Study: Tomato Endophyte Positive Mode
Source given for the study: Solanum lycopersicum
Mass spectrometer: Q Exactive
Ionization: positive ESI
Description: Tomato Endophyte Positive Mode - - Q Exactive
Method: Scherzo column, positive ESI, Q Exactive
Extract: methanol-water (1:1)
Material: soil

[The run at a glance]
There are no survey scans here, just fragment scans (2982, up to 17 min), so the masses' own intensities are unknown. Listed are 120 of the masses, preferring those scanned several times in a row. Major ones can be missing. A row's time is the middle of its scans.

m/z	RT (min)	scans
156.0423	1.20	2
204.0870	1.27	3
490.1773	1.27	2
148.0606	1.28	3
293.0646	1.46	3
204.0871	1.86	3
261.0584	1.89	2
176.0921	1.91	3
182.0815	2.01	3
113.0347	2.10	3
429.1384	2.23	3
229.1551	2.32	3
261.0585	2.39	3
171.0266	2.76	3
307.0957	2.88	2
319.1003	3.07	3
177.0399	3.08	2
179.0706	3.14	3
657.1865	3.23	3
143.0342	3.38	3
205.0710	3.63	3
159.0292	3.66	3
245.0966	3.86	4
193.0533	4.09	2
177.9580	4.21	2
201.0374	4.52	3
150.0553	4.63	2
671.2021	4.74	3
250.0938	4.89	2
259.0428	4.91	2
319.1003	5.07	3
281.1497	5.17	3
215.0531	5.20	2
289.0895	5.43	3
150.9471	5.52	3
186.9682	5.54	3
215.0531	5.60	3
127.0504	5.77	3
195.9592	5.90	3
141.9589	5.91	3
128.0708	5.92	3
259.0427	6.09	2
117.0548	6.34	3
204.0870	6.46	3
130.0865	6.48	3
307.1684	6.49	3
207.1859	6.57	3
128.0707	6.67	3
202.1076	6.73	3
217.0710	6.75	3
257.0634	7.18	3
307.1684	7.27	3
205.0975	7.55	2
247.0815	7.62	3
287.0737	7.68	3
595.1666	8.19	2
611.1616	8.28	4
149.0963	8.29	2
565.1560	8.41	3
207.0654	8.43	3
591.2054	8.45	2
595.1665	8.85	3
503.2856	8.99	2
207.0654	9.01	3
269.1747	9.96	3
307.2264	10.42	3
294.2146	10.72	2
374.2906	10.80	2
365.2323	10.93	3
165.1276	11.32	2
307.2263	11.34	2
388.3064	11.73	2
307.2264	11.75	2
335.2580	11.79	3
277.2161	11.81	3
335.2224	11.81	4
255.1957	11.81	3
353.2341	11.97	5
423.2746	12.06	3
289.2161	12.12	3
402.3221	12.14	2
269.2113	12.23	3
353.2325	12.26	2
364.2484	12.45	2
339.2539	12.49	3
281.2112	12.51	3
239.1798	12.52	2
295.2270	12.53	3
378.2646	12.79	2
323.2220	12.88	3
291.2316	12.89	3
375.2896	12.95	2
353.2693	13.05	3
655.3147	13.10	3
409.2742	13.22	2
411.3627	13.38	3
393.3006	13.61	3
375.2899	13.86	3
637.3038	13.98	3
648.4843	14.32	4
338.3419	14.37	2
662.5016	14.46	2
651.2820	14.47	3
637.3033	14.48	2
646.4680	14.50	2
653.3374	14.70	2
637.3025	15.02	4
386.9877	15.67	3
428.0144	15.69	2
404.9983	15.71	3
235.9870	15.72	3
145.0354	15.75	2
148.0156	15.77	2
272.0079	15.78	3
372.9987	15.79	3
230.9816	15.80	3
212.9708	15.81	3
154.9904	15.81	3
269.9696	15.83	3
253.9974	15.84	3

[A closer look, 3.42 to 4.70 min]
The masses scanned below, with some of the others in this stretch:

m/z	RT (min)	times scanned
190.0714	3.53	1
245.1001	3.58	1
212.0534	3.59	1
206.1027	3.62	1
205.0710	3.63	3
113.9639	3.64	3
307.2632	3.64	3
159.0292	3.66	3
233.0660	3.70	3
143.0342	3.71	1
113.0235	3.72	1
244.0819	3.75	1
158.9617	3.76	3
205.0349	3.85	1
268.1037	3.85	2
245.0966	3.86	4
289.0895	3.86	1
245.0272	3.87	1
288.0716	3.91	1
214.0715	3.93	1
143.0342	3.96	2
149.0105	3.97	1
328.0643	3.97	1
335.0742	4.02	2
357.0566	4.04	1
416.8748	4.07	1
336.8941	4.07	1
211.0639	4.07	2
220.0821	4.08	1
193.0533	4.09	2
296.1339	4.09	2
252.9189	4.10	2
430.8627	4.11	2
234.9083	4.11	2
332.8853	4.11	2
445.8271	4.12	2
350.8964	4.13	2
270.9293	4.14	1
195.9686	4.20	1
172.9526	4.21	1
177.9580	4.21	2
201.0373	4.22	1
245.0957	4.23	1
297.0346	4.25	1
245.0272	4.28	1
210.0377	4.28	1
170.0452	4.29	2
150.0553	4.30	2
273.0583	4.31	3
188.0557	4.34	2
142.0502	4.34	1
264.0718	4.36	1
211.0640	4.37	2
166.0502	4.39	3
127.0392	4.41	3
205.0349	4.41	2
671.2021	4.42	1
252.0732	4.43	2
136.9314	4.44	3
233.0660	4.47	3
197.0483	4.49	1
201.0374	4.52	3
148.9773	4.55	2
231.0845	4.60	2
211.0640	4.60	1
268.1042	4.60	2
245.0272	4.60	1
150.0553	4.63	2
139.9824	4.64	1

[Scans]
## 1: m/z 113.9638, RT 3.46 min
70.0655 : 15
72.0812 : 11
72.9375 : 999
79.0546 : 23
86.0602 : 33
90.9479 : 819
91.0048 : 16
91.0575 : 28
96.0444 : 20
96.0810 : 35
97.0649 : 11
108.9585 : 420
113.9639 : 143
Probably not a sample metabolite as such: iron adduct ion, FeC2H4NO+. (p = 0.97)

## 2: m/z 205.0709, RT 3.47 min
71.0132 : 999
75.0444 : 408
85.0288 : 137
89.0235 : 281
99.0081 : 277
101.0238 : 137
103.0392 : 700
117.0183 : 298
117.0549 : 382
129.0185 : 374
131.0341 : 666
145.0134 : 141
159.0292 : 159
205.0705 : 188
The ion is C8H13O6+. (p = 1.00).
Annotated peaks:
  m/z 71.0132 C3H3O2+
  m/z 75.0444 C3H7O2+
  m/z 85.0288 C4H5O2+
  m/z 89.0235 C3H5O3+
  m/z 99.0081 C4H3O3+
  m/z 101.0238 C4H5O3+
  m/z 103.0392 C4H7O3+
  m/z 117.0183 C4H5O4+ loss of C4H8O2
  m/z 117.0549 C5H9O3+ loss of C3H4O3
  m/z 129.0185 C5H5O4+ loss of C3H8O2
  m/z 131.0341 C5H7O4+ loss of C3H6O2
  m/z 145.0134 C5H5O5+ loss of C3H8O
  m/z 159.0292 C6H7O5+ loss of C2H6O
  m/z 205.0705 C8H13O6+ (precursor)

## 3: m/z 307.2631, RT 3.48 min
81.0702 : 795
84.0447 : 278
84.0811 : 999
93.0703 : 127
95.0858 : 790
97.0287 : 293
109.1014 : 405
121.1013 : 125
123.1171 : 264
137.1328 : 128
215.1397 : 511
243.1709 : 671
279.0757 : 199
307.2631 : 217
Low-mass fragments fit 137.1328 C10H17+, 123.1171 C9H15+, 121.1013 C9H13+, 109.1014 C8H13+, 97.0287 C5H5O2+, 95.0858 C7H11+, 93.0703 C7H9+, 84.0811 C5H10N+, 84.0447 C4H6NO+, 81.0702 C6H9+. Possible markers: 84.0811 (lysine or pipecolate immonium), 84.0447 (glutamate or glutamine fragment).

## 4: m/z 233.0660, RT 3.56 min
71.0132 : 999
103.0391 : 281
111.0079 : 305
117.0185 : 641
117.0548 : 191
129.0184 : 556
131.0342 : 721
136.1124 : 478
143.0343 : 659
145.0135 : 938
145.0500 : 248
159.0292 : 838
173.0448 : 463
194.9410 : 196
Likely formula C9H12O7 ([M+H]+, ion C9H13O7+). (p = 0.81).
Annotated peaks:
  m/z 71.0132 C3H3O2+
  m/z 103.0391 C4H7O3+
  m/z 111.0079 C5H3O3+
  m/z 117.0185 C4H5O4+
  m/z 117.0548 C5H9O3+
  m/z 129.0184 C5H5O4+
  m/z 131.0342 C5H7O4+
  m/z 143.0343 C6H7O4+ loss of C3H6O3
  m/z 145.0135 C5H5O5+ loss of C4H8O2
  m/z 145.0500 C6H9O4+ loss of C3H4O3
  m/z 159.0292 C6H7O5+ loss of C3H6O2
  m/z 173.0448 C7H9O5+ loss of C2H4O2

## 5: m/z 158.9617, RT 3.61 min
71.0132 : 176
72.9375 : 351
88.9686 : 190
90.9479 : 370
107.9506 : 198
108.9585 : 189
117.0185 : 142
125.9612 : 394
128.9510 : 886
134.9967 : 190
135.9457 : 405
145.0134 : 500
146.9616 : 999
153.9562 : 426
Likely salt cluster ion. (p = 0.80)

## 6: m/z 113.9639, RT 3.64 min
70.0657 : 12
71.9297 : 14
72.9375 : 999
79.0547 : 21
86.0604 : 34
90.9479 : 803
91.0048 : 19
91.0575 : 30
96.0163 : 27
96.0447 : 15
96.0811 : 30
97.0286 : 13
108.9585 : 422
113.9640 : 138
Probably not a sample metabolite as such: iron adduct ion, FeC2H4NO+. (p = 0.97)

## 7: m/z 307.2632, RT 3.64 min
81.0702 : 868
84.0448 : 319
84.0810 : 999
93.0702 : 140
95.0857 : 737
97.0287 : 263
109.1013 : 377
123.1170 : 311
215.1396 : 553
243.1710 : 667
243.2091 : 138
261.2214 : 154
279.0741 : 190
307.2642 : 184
Precursor loses C2H6O to 261.2214. Low-mass fragments fit 123.1170 C9H15+, 109.1013 C8H13+, 97.0287 C5H5O2+, 95.0857 C7H11+, 93.0702 C7H9+, 84.0810 C5H10N+, 84.0448 C4H6NO+, 81.0702 C6H9+. Possible markers: 84.0810 (lysine or pipecolate immonium), 84.0448 (glutamate or glutamine fragment).

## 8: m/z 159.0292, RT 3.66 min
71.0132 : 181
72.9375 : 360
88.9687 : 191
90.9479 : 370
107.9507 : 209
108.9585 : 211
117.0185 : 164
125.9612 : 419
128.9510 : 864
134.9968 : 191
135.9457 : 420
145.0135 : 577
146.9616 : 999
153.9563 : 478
Best ion formula, uncertain: C6H7O5+. Some main peaks are unassigned, so the spectrum may be mixed.

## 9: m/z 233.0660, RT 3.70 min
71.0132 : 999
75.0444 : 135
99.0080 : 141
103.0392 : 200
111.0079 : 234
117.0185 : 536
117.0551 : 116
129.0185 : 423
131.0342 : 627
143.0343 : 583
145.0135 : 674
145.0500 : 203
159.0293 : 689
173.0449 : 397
Likely formula C9H12O7 ([M+H]+, ion C9H13O7+). (p = 0.81).
Annotated peaks:
  m/z 71.0132 C3H3O2+
  m/z 75.0444 C3H7O2+
  m/z 99.0080 C4H3O3+
  m/z 103.0392 C4H7O3+
  m/z 111.0079 C5H3O3+
  m/z 117.0185 C4H5O4+
  m/z 117.0551 C5H9O3+
  m/z 129.0185 C5H5O4+
  m/z 131.0342 C5H7O4+
  m/z 143.0343 C6H7O4+ loss of C3H6O3
  m/z 145.0135 C5H5O5+ loss of C4H8O2
  m/z 145.0500 C6H9O4+ loss of C3H4O3
  m/z 159.0293 C6H7O5+ loss of C3H6O2
  m/z 173.0449 C7H9O5+ loss of C2H4O2

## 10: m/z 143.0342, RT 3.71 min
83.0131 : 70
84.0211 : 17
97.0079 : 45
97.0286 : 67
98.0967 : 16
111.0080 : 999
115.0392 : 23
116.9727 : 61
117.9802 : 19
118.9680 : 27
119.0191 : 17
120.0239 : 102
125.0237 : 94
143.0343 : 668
Likely formula C6H6O4 ([M+H]+, ion C6H7O4+). (p = 0.86).
Annotated peaks:
  m/z 83.0131 C4H3O2+ loss of C2H4O2
  m/z 97.0286 C5H5O2+ loss of CH2O2
  m/z 111.0080 C5H3O3+ loss of CH4O
  m/z 125.0237 C6H5O3+ loss of H2O
  m/z 143.0343 C6H7O4+ (precursor)

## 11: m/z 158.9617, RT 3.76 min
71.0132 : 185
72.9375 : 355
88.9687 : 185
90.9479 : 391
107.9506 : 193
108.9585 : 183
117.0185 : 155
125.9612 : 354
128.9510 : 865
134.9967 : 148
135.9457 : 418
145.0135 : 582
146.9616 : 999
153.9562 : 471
Likely salt cluster ion. (p = 0.80)

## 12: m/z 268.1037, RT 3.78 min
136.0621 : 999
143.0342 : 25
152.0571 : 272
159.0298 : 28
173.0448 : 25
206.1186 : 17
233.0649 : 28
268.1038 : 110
Likely formula C10H13N5O4 ([M+H]+, ion C10H14N5O4+). (p = 0.74).
Annotated peaks:
  m/z 136.0621 C5H6N5+
  m/z 152.0571 C5H6N5O+
  m/z 268.1038 C10H14N5O4+ (precursor)
Ranked candidates for C10H13N5O4 [M+H]+:
  Adenosine, Nc1ncnc2c1ncn2C1OC(CO)C(O)C1O, p=0.34
  2-(hydroxymethyl)-5-(2-imino-1H-purin-9-yl)oxolane-3,4-diol, N=c1nc2c(c[nH]1)ncn2C1OC(CO)C(O)C1O, p=0.05
  other, p=0.61

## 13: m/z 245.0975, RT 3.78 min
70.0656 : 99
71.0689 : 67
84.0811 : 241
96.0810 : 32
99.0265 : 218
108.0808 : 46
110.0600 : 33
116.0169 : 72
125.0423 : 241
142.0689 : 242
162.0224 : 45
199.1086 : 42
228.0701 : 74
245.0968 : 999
Precursor loses NH3 to 228.0701. Low-mass fragments fit 96.0810 C6H10N+, 84.0811 C5H10N+, 70.0656 C4H8N+. Possible markers: 84.0811 (lysine or pipecolate immonium), 70.0656 (proline immonium).

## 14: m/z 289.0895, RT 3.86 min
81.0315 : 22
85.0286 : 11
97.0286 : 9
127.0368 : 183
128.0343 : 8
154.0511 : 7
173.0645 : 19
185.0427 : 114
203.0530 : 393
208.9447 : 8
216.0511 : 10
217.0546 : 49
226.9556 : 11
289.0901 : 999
Likely formula C10H18O8 ([M+Na]+, ion C10H18NaO8+). (p = 0.97).
Annotated peaks:
  m/z 81.0315 C3H6NaO+
  m/z 127.0368 C4H8NaO3+
  m/z 185.0427 C6H10NaO5+
  m/z 203.0530 C6H12NaO6+ loss of C4H6O2
  m/z 289.0901 C10H18NaO8+ (precursor)
Ranked candidates for C10H18O8 [M+Na]+:
  CC(C)(OC1OC(CO)C(O)C(O)C1O)C(=O)O, p=0.46
  CC(C)(O)C(=O)OC1OC(CO)C(O)C(O)C1O (in silico), p=0.04
  other, p=0.50

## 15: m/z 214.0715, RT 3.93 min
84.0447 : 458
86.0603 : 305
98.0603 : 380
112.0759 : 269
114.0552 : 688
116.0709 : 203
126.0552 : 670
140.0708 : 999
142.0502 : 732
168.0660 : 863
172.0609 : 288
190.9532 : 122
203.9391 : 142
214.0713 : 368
The ion is C9H12NO5+. (p = 1.00).
Annotated peaks:
  m/z 84.0447 C4H6NO+
  m/z 86.0603 C4H8NO+
  m/z 98.0603 C5H8NO+
  m/z 112.0759 C6H10NO+
  m/z 114.0552 C5H8NO2+
  m/z 116.0709 C5H10NO2+ loss of C4H2O3
  m/z 126.0552 C6H8NO2+ loss of C3H4O3
  m/z 140.0708 C7H10NO2+ loss of C2H2O3
  m/z 142.0502 C6H8NO3+ loss of C3H4O2
  m/z 168.0660 C8H10NO3+ loss of CH2O2
  m/z 172.0609 C7H10NO4+ loss of C2H2O
  m/z 214.0713 C9H12NO5+ (precursor)

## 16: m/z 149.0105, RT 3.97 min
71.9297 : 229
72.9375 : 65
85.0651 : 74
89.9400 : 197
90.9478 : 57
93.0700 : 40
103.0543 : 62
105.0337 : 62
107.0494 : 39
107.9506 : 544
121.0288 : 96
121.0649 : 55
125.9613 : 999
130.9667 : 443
Unassigned.

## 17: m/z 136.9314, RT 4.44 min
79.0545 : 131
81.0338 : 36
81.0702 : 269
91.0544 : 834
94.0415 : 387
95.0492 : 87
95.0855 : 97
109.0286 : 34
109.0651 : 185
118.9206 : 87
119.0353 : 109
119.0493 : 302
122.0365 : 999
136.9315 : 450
No confident match or formula.

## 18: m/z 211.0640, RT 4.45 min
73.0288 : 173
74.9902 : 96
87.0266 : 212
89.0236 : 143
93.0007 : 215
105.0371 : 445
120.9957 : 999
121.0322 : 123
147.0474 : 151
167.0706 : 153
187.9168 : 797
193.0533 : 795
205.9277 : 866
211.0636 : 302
Likely formula C7H14O5S ([M+H]+, ion C7H15O5S+). (p = 0.89).
Annotated peaks:
  m/z 73.0288 C3H5O2+
  m/z 74.9902 C2H3OS+
  m/z 87.0266 C4H7S+
  m/z 89.0236 C3H5O3+
  m/z 93.0007 C2H5O2S+
  m/z 105.0371 C4H9OS+
  m/z 120.9957 C3H5O3S+ loss of C4H10O2
  m/z 121.0322 C4H9O2S+ loss of C3H6O3
  m/z 147.0474 C6H11O2S+ loss of CH2O2 + H2O
  m/z 193.0533 C7H13O4S+ loss of H2O
  m/z 211.0636 C7H15O5S+ (precursor)

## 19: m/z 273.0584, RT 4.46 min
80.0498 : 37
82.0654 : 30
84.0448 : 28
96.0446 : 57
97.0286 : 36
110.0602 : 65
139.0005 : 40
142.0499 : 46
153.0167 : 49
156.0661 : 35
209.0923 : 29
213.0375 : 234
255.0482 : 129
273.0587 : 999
The ion is C9H14NaO8+. This scan alone may not settle the call. (p = 0.91).
Annotated peaks:
  m/z 97.0286 C5H5O2+
  m/z 139.0005 C4H4NaO4+
  m/z 153.0167 C5H6NaO4+
  m/z 213.0375 C7H10NaO6+ loss of C2H4O2
  m/z 255.0482 C9H12NaO7+ loss of H2O
  m/z 273.0587 C9H14NaO8+ (precursor)

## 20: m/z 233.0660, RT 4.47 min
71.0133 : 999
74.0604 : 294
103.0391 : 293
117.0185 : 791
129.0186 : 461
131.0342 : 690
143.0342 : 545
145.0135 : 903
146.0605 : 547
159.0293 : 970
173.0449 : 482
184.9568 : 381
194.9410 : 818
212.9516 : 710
Likely formula C9H12O7 ([M+H]+, ion C9H13O7+). (p = 0.78).
Annotated peaks:
  m/z 71.0133 C3H3O2+
  m/z 103.0391 C4H7O3+
  m/z 117.0185 C4H5O4+
  m/z 129.0186 C5H5O4+
  m/z 131.0342 C5H7O4+
  m/z 143.0342 C6H7O4+ loss of C3H6O3
  m/z 145.0135 C5H5O5+ loss of C4H8O2
  m/z 159.0293 C6H7O5+ loss of C3H6O2
  m/z 173.0449 C7H9O5+ loss of C2H4O2

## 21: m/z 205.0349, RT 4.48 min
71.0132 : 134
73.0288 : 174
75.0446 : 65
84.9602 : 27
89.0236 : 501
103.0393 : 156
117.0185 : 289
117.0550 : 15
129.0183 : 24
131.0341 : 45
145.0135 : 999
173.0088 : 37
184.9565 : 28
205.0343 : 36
Best ion formula, uncertain: C7H9O7+. (p = 0.81).
Annotated peaks:
  m/z 71.0132 C3H3O2+
  m/z 73.0288 C3H5O2+
  m/z 75.0446 C3H7O2+
  m/z 89.0236 C3H5O3+
  m/z 103.0393 C4H7O3+
  m/z 117.0185 C4H5O4+ loss of C3H4O3
  m/z 131.0341 C5H7O4+ loss of C2H2O3
  m/z 145.0135 C5H5O5+ loss of C2H4O2
  m/z 205.0343 C7H9O7+ (precursor)

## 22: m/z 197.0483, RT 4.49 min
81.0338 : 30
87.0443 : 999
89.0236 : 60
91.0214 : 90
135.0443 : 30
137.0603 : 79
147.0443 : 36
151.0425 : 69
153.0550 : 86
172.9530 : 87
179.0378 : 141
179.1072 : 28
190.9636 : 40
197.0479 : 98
Best ion formula, uncertain: C6H13O5S+. (p = 0.63).
Annotated peaks:
  m/z 87.0443 C4H7O2+
  m/z 89.0236 C3H5O3+
  m/z 91.0214 C3H7OS+
  m/z 151.0425 C5H11O3S+ loss of CH2O2
  m/z 179.0378 C6H11O4S+ loss of H2O
  m/z 197.0479 C6H13O5S+ (precursor)

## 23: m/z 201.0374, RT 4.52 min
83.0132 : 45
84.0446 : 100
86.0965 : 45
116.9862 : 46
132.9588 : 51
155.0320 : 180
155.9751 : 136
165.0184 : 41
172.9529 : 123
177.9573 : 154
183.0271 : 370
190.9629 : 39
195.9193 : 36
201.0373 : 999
Precursor loses H2O to 183.0271, CH2O2 to 155.0320.

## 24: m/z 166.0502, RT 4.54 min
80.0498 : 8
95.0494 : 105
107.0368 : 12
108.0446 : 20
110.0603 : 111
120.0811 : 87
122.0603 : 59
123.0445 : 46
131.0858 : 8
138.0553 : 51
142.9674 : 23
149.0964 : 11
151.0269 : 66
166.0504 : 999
Likely formula C8H7NO3 ([M+H]+, ion C8H8NO3+). (p = 0.88).
Annotated peaks:
  m/z 80.0498 C5H6N+ loss of C3H2O3
  m/z 95.0494 C6H7O+ loss of C2HNO2
  m/z 107.0368 C6H5NO+•
  m/z 108.0446 C6H6NO+ loss of C2H2O2
  m/z 110.0603 C6H8NO+ loss of C2O2
  m/z 122.0603 C7H8NO+ loss of CO2
  m/z 123.0445 C7H7O2+ loss of HNCO
  m/z 138.0553 C7H8NO2+ loss of CO
  m/z 151.0269 C7H5NO3+•
  m/z 166.0504 C8H8NO3+ (precursor)
Ranked candidates for C8H7NO3 [M+H]+:
  Coixol, COc1ccc2nc(O)oc2c1, p=0.46
  5-methoxy-3H-1,3-benzoxazol-2-one, COc1ccc2oc(=O)[nH]c2c1, p=0.11
  other, p=0.43

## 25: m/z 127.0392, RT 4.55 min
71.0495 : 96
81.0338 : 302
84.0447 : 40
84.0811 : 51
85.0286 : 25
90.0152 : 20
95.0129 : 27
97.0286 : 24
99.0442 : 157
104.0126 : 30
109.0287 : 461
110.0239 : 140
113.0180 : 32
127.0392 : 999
Precursor loses H2O to 109.0287, CO to 99.0442, CH2O2 to 81.0338. Low-mass fragments fit 109.0287 C6H5O2+, 99.0442 C5H7O2+, 97.0286 C5H5O2+, 95.0129 C5H3O2+, 85.0286 C4H5O2+, 81.0338 C5H5O+, 71.0495 C4H7O+.

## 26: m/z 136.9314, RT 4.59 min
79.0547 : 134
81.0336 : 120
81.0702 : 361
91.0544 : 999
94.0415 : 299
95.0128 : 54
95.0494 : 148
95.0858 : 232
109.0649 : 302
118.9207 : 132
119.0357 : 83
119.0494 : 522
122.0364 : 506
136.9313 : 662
Precursor loses H2O to 118.9207.

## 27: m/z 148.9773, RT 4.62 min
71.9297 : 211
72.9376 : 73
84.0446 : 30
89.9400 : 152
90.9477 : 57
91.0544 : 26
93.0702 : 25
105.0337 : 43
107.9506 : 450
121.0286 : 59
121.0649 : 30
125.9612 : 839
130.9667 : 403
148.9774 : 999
Probably not a sample metabolite as such: iron adduct ion, FeC2H7NO3+. (p = 0.97)

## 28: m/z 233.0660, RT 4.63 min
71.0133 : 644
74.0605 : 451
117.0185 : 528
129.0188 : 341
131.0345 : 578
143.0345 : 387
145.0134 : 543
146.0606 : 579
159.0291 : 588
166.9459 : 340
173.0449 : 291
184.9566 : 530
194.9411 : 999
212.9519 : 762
Likely formula C9H12O7 ([M+H]+, ion C9H13O7+).

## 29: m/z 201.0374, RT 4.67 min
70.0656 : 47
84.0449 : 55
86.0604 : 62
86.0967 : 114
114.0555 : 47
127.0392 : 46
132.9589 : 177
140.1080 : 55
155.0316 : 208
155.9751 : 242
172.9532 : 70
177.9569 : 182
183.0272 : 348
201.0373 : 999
Precursor loses H2O to 183.0272, CH2O2 to 155.0316.

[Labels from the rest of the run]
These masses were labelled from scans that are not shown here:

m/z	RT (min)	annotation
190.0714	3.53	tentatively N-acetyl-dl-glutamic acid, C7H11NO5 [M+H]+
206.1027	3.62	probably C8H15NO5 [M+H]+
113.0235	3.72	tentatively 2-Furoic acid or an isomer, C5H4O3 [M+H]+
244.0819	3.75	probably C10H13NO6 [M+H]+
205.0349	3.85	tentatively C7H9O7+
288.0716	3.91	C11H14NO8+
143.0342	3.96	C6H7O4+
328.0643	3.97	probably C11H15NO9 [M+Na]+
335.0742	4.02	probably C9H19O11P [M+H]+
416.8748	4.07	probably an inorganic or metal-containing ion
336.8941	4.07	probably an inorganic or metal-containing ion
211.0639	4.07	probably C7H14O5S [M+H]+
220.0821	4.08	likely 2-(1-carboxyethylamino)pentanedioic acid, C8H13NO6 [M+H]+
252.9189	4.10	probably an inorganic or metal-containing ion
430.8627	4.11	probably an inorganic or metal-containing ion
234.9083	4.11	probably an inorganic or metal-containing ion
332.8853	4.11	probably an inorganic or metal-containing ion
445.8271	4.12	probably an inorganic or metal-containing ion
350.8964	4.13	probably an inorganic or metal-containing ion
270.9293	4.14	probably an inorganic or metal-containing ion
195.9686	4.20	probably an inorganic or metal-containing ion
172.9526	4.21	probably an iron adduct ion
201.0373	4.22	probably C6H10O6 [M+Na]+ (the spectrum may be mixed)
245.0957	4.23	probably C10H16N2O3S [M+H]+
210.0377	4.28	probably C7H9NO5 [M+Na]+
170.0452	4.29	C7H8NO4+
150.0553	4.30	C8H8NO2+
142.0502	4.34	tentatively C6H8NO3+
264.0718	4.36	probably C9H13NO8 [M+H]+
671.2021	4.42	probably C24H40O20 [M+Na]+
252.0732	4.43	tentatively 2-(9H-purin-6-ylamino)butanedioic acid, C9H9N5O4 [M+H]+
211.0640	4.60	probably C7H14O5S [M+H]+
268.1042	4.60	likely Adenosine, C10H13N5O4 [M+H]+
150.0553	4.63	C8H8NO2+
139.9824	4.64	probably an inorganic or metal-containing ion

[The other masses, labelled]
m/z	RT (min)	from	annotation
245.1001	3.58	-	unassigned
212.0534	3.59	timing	probably [M+Na]+ of the molecule that gives 190.0714 (tentatively N-acetyl-dl-glutamic acid)
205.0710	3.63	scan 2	C8H13O6+
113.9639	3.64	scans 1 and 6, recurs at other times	probably an iron adduct ion (perhaps background, or a peak's tail)
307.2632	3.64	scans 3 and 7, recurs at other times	unassigned (perhaps background, or a peak's tail)
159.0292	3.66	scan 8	tentatively C6H7O5+ (the spectrum may be mixed)
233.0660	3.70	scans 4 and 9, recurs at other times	probably C9H12O7 [M+H]+ (perhaps background, or a peak's tail)
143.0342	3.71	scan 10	probably C6H6O4 [M+H]+
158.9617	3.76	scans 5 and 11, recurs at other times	probably a salt cluster ion (perhaps background, or a peak's tail)
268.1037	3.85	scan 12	probably C10H13N5O4 [M+H]+
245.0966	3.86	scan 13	unassigned
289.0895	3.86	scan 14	probably C10H18O8 [M+Na]+
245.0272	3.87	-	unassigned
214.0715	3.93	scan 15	C9H12NO5+
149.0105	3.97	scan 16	unassigned
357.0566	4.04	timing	probably [M+Na]+ of the molecule that gives 335.0742 (C9H19O11P)
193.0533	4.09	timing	probably [M+H-H2O]+ of the molecule that gives 211.0639 (C7H14O5S)
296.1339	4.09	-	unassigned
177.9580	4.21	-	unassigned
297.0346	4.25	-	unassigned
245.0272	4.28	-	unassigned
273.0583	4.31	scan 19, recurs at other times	probably C9H14NaO8+ (perhaps background, or a peak's tail)
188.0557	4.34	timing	probably [M+H]+ of the molecule that gives 210.0377 (C7H9NO5)
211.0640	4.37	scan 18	probably C7H14O5S [M+H]+
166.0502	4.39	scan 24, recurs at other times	probably C8H7NO3 [M+H]+ (perhaps background, or a peak's tail)
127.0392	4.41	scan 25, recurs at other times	unassigned (perhaps background, or a peak's tail)
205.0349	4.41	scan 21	tentatively C7H9O7+
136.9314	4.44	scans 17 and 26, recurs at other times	unassigned (perhaps background, or a peak's tail)
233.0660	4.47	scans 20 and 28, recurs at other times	probably C9H12O7 [M+H]+ (perhaps background, or a peak's tail)
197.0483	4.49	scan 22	tentatively C6H13O5S+
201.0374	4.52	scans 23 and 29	unassigned
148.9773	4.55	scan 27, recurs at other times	probably an iron adduct ion (perhaps background, or a peak's tail)
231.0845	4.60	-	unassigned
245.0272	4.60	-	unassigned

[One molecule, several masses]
- At 3.53 min, 2 masses probably come from one molecule, tentatively N-acetyl-dl-glutamic acid (C7H11NO5): 190.0714 [M+H]+ and 212.0534 [M+Na]+.
- At 4.02 min, 2 masses probably come from one molecule, C9H19O11P: 335.0742 [M+H]+ and 357.0566 [M+Na]+.
- At 4.07 min, 2 masses probably come from one molecule, C7H14O5S: 211.0639 [M+H]+ and 193.0533 [M+H-H2O]+.
- At 4.28 min, 2 masses probably come from one molecule, C7H9NO5: 210.0377 [M+Na]+ and 188.0557 [M+H]+.